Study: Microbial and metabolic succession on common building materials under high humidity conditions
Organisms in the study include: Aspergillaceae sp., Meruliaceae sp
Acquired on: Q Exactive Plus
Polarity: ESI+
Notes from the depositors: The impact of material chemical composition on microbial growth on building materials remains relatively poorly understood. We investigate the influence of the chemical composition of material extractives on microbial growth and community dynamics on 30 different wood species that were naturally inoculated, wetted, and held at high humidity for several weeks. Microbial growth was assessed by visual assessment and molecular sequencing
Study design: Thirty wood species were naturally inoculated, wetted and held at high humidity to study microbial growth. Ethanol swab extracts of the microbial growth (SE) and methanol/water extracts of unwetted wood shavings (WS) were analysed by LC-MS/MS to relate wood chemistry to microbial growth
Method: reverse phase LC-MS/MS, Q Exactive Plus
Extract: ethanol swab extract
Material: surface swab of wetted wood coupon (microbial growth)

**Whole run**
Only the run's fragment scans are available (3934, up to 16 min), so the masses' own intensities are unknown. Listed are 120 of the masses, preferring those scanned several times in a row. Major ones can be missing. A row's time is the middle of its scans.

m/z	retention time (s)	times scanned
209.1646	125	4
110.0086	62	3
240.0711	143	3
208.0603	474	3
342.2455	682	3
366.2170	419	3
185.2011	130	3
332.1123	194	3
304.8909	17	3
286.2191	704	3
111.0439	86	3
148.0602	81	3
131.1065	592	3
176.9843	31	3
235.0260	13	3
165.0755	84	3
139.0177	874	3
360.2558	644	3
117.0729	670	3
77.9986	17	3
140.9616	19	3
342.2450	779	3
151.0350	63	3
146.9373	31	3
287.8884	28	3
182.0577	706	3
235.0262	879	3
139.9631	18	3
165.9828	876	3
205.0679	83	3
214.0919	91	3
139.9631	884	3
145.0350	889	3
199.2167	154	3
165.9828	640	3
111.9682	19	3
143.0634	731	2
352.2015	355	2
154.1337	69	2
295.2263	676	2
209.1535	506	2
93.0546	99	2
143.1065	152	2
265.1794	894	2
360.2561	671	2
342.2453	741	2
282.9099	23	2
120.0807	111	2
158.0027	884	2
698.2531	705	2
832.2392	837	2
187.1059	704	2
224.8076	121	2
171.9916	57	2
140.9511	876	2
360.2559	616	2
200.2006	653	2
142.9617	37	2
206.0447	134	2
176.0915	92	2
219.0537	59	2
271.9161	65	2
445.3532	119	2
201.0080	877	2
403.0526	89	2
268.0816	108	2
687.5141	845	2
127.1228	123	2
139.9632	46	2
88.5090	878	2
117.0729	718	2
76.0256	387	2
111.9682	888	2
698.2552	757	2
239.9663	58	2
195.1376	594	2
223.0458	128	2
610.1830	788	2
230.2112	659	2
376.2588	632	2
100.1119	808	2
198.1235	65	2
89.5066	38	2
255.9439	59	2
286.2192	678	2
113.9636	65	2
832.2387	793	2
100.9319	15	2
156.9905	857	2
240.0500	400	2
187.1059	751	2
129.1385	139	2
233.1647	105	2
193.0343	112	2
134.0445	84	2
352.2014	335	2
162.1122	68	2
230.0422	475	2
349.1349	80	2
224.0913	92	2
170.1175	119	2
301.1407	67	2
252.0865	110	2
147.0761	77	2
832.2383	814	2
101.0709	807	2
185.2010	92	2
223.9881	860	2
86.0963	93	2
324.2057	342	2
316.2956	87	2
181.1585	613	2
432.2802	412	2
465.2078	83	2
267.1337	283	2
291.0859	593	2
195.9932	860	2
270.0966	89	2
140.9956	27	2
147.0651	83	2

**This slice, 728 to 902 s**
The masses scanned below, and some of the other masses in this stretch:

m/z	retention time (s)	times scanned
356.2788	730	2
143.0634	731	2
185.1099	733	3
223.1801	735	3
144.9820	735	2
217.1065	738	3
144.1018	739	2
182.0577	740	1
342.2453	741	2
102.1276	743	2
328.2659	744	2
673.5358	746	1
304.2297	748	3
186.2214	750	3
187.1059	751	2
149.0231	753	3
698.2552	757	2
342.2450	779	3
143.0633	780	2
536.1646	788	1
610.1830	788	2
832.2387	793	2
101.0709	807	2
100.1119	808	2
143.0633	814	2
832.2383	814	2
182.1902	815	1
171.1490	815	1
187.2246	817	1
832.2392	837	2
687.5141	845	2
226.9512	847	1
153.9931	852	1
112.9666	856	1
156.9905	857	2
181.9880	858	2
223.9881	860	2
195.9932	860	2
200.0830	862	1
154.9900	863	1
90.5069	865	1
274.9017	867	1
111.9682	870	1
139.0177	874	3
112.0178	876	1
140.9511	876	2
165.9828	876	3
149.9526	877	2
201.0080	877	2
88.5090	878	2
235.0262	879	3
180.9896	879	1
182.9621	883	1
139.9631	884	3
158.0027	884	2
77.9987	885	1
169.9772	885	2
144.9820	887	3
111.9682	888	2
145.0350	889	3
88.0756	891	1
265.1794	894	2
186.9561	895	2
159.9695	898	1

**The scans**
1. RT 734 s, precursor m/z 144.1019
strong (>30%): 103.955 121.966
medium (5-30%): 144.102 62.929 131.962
Tentative composition C7H14NO2+. Some main peaks are unassigned, so the spectrum may be mixed.

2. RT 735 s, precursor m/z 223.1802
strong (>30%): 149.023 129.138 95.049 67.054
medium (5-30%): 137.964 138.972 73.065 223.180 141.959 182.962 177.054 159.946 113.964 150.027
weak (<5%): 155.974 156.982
C13H23N2O+; most likely C13H22N2O as [M+H]+. No structure assigned. A better scan would help confirm this.
Possible structures for C13H22N2O [M+H]+ (probability): 0.25 Nigragillin, CC=CC=CC(=O)N1CC(C)N(C)CC1C; 0.09 1-(2,4,6-trimethylpiperazin-1-yl)hexa-2,4-dien-1-one, CC=CC=CC(=O)N1C(C)CN(C)CC1C; 0.66 none of these
Peaks: 67.054 C5H7+; 73.065 C4H9O+; 95.049 C6H7O+; 129.138 C7H17N2+ loss of C6H6O; 223.180 precursor

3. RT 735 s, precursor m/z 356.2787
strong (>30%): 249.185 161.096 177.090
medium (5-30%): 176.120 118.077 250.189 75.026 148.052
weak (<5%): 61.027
Tentative composition C20H38NO4+.
Peaks: 161.096 C11H13O+; 176.120 C12H16O+•; 177.090 C11H13O2+

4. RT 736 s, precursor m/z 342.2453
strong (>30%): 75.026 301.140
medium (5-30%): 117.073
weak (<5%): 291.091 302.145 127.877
Tentative composition C19H36NO2S+. A better scan would help confirm this.
Peaks: 75.026 C3H7S+; 117.073 C6H13S+

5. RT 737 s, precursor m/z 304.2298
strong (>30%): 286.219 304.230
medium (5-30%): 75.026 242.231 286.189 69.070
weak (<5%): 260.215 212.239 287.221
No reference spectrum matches. Formula candidates: C16H34NO2S+ 0.31. Precursor loses H2O to 286.219. Low-mass fragments fit 69.070 C5H9+.

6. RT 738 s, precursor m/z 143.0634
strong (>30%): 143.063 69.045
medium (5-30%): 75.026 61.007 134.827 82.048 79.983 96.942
Tentative composition C6H11N2S+.
Possible structures for C6H10N2S [M+H]+ (probability): 0.12 3-imidazol-1-ylpropane-1-thiol, SCCCn1ccnc1; 0.88 none of these
Peaks: 69.045 C3H5N2+ loss of C3H6S; 75.026 C3H7S+ loss of C3H4N2; 143.063 precursor

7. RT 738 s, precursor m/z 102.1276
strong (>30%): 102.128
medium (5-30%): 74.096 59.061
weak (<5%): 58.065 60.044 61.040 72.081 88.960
Likely Triethylamine, CCN(CC)CC (C6H15N, [M+H]+).

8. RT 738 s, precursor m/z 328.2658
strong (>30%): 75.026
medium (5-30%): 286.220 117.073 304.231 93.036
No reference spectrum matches. Formula candidates: C19H38NOS+ 0.29. Precursor loses C3H6 to 286.220.

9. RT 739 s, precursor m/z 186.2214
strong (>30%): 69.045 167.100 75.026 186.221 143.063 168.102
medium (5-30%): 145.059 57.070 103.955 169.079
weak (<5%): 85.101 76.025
Tentative composition C12H28N+. The call may need more than this one scan. Some main peaks are unassigned, so the spectrum may be mixed.

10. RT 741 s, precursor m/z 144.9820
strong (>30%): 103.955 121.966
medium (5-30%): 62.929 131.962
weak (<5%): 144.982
Likely inorganic or metal-containing ion.

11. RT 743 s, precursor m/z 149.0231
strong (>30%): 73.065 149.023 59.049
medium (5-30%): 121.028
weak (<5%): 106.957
Tentative composition C8H5O3+. A better scan would help confirm this. Some main peaks are unassigned, so the spectrum may be mixed.

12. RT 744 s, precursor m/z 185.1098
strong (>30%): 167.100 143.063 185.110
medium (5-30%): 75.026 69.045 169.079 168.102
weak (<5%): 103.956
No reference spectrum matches. No formula scored well. Precursor loses H2O to 167.100, C3H6 to 143.063. Low-mass fragments fit 69.045 C3H5N2+.

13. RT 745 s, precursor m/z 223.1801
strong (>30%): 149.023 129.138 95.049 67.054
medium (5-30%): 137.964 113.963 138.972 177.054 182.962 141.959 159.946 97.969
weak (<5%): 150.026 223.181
C13H23N2O+; most likely C13H22N2O as [M+H]+. No structure assigned. A better scan would help confirm this.
Possible structures for C13H22N2O [M+H]+ (probability): 0.25 Nigragillin, CC=CC=CC(=O)N1CC(C)N(C)CC1C; 0.09 1-(2,4,6-trimethylpiperazin-1-yl)hexa-2,4-dien-1-one, CC=CC=CC(=O)N1C(C)CN(C)CC1C; 0.66 none of these
Peaks: 67.054 C5H7+; 95.049 C6H7O+; 129.138 C7H17N2+ loss of C6H6O; 223.181 precursor

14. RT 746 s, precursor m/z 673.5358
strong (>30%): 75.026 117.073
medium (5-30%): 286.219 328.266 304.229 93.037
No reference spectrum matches. Formula candidates: C38H77N2O3S2+ 0.10.

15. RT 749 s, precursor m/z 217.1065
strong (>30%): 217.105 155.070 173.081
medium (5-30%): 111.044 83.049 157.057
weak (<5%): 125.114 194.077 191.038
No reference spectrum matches. Formula candidates: C10H17O5+ 0.72. Top candidate: [M+H]+ of C10H16O5. Under C10H17O5+: assigned product ions: 173.081 C8H13O4+, 155.070 C8H11O3+, 111.044 C6H7O2+, 83.049 C5H7O+.

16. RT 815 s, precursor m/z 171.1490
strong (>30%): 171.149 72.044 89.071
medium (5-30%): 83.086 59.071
C9H19N2O+; most likely C9H18N2O as [M+H]+. No structure assigned.
Possible structures for C9H18N2O [M+H]+ (probability): 0.47 3-Cyclohexyl-1,1-dimethylurea, CN(C)C(=O)NC1CCCCC1; 0.53 none of these
Peaks: 72.044 C3H6NO+ loss of C6H13N; 83.086 C6H11+ loss of C3H8N2O; 89.071 C3H9N2O+ loss of C6H10; 171.149 precursor

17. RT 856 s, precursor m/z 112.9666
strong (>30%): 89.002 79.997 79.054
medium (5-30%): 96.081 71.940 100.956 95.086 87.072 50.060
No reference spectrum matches. No formula scored well.

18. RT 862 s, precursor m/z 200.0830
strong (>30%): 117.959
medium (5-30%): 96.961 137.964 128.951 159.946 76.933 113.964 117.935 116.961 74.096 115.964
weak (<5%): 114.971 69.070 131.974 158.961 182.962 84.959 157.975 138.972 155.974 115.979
Likely inorganic or metal-containing ion.

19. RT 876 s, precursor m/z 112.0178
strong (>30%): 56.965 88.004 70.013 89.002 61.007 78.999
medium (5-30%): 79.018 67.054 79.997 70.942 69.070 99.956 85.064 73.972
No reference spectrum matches. No formula scored well.

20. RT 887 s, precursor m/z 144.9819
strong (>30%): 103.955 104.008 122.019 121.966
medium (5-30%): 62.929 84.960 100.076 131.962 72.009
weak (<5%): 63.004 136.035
Likely iron adduct ion: FeC3H7NO2+. A better scan would help confirm this.

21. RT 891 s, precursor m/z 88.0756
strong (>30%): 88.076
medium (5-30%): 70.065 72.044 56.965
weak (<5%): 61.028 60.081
C4H10NO+; most likely C4H9NO as [M+H]+. No structure assigned.
Possible structures for C4H9NO [M+H]+ (probability): 0.18 Dimethylacetamide, CC(=O)N(C)C; 0.11 Butyramide, CCCC(N)=O; 0.10 2-(1-Aziridinyl)ethanol, OCCN1CC1; 0.07 Isobutyramide, CC(C)C(N)=O; 0.03 N-ethylacetamide, CCNC(C)=O; 0.51 none of these
Peaks: 60.081 C3H10N+ loss of CO; 70.065 C4H8N+ loss of H2O; 72.044 C3H6NO+ loss of CH4; 88.076 precursor

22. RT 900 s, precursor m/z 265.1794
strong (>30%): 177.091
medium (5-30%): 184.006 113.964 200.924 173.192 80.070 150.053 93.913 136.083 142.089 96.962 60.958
Ion formula C16H25O3+; adduct and structure open. A better scan would help confirm this.
Peaks: 177.091 C11H13O2+ loss of C5H12O

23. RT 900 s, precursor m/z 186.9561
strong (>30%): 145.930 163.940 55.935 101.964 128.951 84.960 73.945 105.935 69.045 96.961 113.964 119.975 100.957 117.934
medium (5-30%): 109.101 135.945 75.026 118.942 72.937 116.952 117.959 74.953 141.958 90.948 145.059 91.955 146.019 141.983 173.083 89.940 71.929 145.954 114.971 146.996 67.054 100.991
Likely inorganic or metal-containing ion.

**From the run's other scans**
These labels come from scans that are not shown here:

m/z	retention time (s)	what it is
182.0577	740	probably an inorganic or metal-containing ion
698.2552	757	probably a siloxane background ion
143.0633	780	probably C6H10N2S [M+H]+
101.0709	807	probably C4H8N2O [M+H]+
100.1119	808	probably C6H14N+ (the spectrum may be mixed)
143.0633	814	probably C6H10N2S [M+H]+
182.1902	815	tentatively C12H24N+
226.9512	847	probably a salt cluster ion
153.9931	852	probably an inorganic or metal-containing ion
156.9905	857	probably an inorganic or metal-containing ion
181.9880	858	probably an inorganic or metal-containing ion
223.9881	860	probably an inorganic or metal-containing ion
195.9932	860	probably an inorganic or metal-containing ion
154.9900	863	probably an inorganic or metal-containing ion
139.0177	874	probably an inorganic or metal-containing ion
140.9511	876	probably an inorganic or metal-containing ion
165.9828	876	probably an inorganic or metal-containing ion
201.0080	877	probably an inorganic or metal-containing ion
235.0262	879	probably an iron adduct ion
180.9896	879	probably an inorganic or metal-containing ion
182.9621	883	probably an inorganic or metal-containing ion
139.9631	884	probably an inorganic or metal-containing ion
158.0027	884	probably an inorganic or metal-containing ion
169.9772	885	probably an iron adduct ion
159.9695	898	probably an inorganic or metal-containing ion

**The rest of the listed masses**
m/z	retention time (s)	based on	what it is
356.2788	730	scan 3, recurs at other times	tentatively C20H38NO4+ (perhaps background, or a peak's tail)
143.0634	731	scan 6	tentatively C6H11N2S+
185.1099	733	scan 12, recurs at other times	unlabelled (perhaps background, or a peak's tail)
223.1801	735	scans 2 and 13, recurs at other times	probably C13H22N2O [M+H]+ (perhaps background, or a peak's tail)
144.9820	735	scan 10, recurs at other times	probably an inorganic or metal-containing ion (perhaps background, or a peak's tail)
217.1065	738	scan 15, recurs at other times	unlabelled (perhaps background, or a peak's tail)
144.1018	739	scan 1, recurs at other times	tentatively C7H14NO2+ (the spectrum may be mixed) (perhaps background, or a peak's tail)
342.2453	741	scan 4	tentatively C19H36NO2S+
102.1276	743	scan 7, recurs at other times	likely Triethylamine, C6H15N [M+H]+, usually a lab contaminant (perhaps background, or a peak's tail)
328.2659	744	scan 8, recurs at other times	unlabelled (perhaps background, or a peak's tail)
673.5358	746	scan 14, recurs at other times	unlabelled (perhaps background, or a peak's tail)
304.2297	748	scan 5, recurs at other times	unlabelled (perhaps background, or a peak's tail)
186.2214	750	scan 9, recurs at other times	tentatively C12H28N+ (the spectrum may be mixed) (perhaps background, or a peak's tail)
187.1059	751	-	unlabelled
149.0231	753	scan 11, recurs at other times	tentatively C8H5O3+ (the spectrum may be mixed) (perhaps background, or a peak's tail)
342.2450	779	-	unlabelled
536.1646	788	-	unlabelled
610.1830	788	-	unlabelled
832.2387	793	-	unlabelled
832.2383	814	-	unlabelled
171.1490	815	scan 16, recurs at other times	probably C9H18N2O [M+H]+ (perhaps background, or a peak's tail)
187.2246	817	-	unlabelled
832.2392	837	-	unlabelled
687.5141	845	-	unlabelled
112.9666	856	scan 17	unlabelled
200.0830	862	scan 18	probably an inorganic or metal-containing ion
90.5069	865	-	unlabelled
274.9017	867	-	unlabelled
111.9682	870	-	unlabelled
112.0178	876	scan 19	unlabelled
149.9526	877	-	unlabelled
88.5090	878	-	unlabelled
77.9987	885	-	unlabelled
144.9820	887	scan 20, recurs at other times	probably an iron adduct ion (perhaps background, or a peak's tail)
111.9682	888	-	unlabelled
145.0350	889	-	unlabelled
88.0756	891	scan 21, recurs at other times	probably C4H9NO [M+H]+ (perhaps background, or a peak's tail)
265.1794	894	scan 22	probably C16H25O3+
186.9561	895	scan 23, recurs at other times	probably an inorganic or metal-containing ion (perhaps background, or a peak's tail)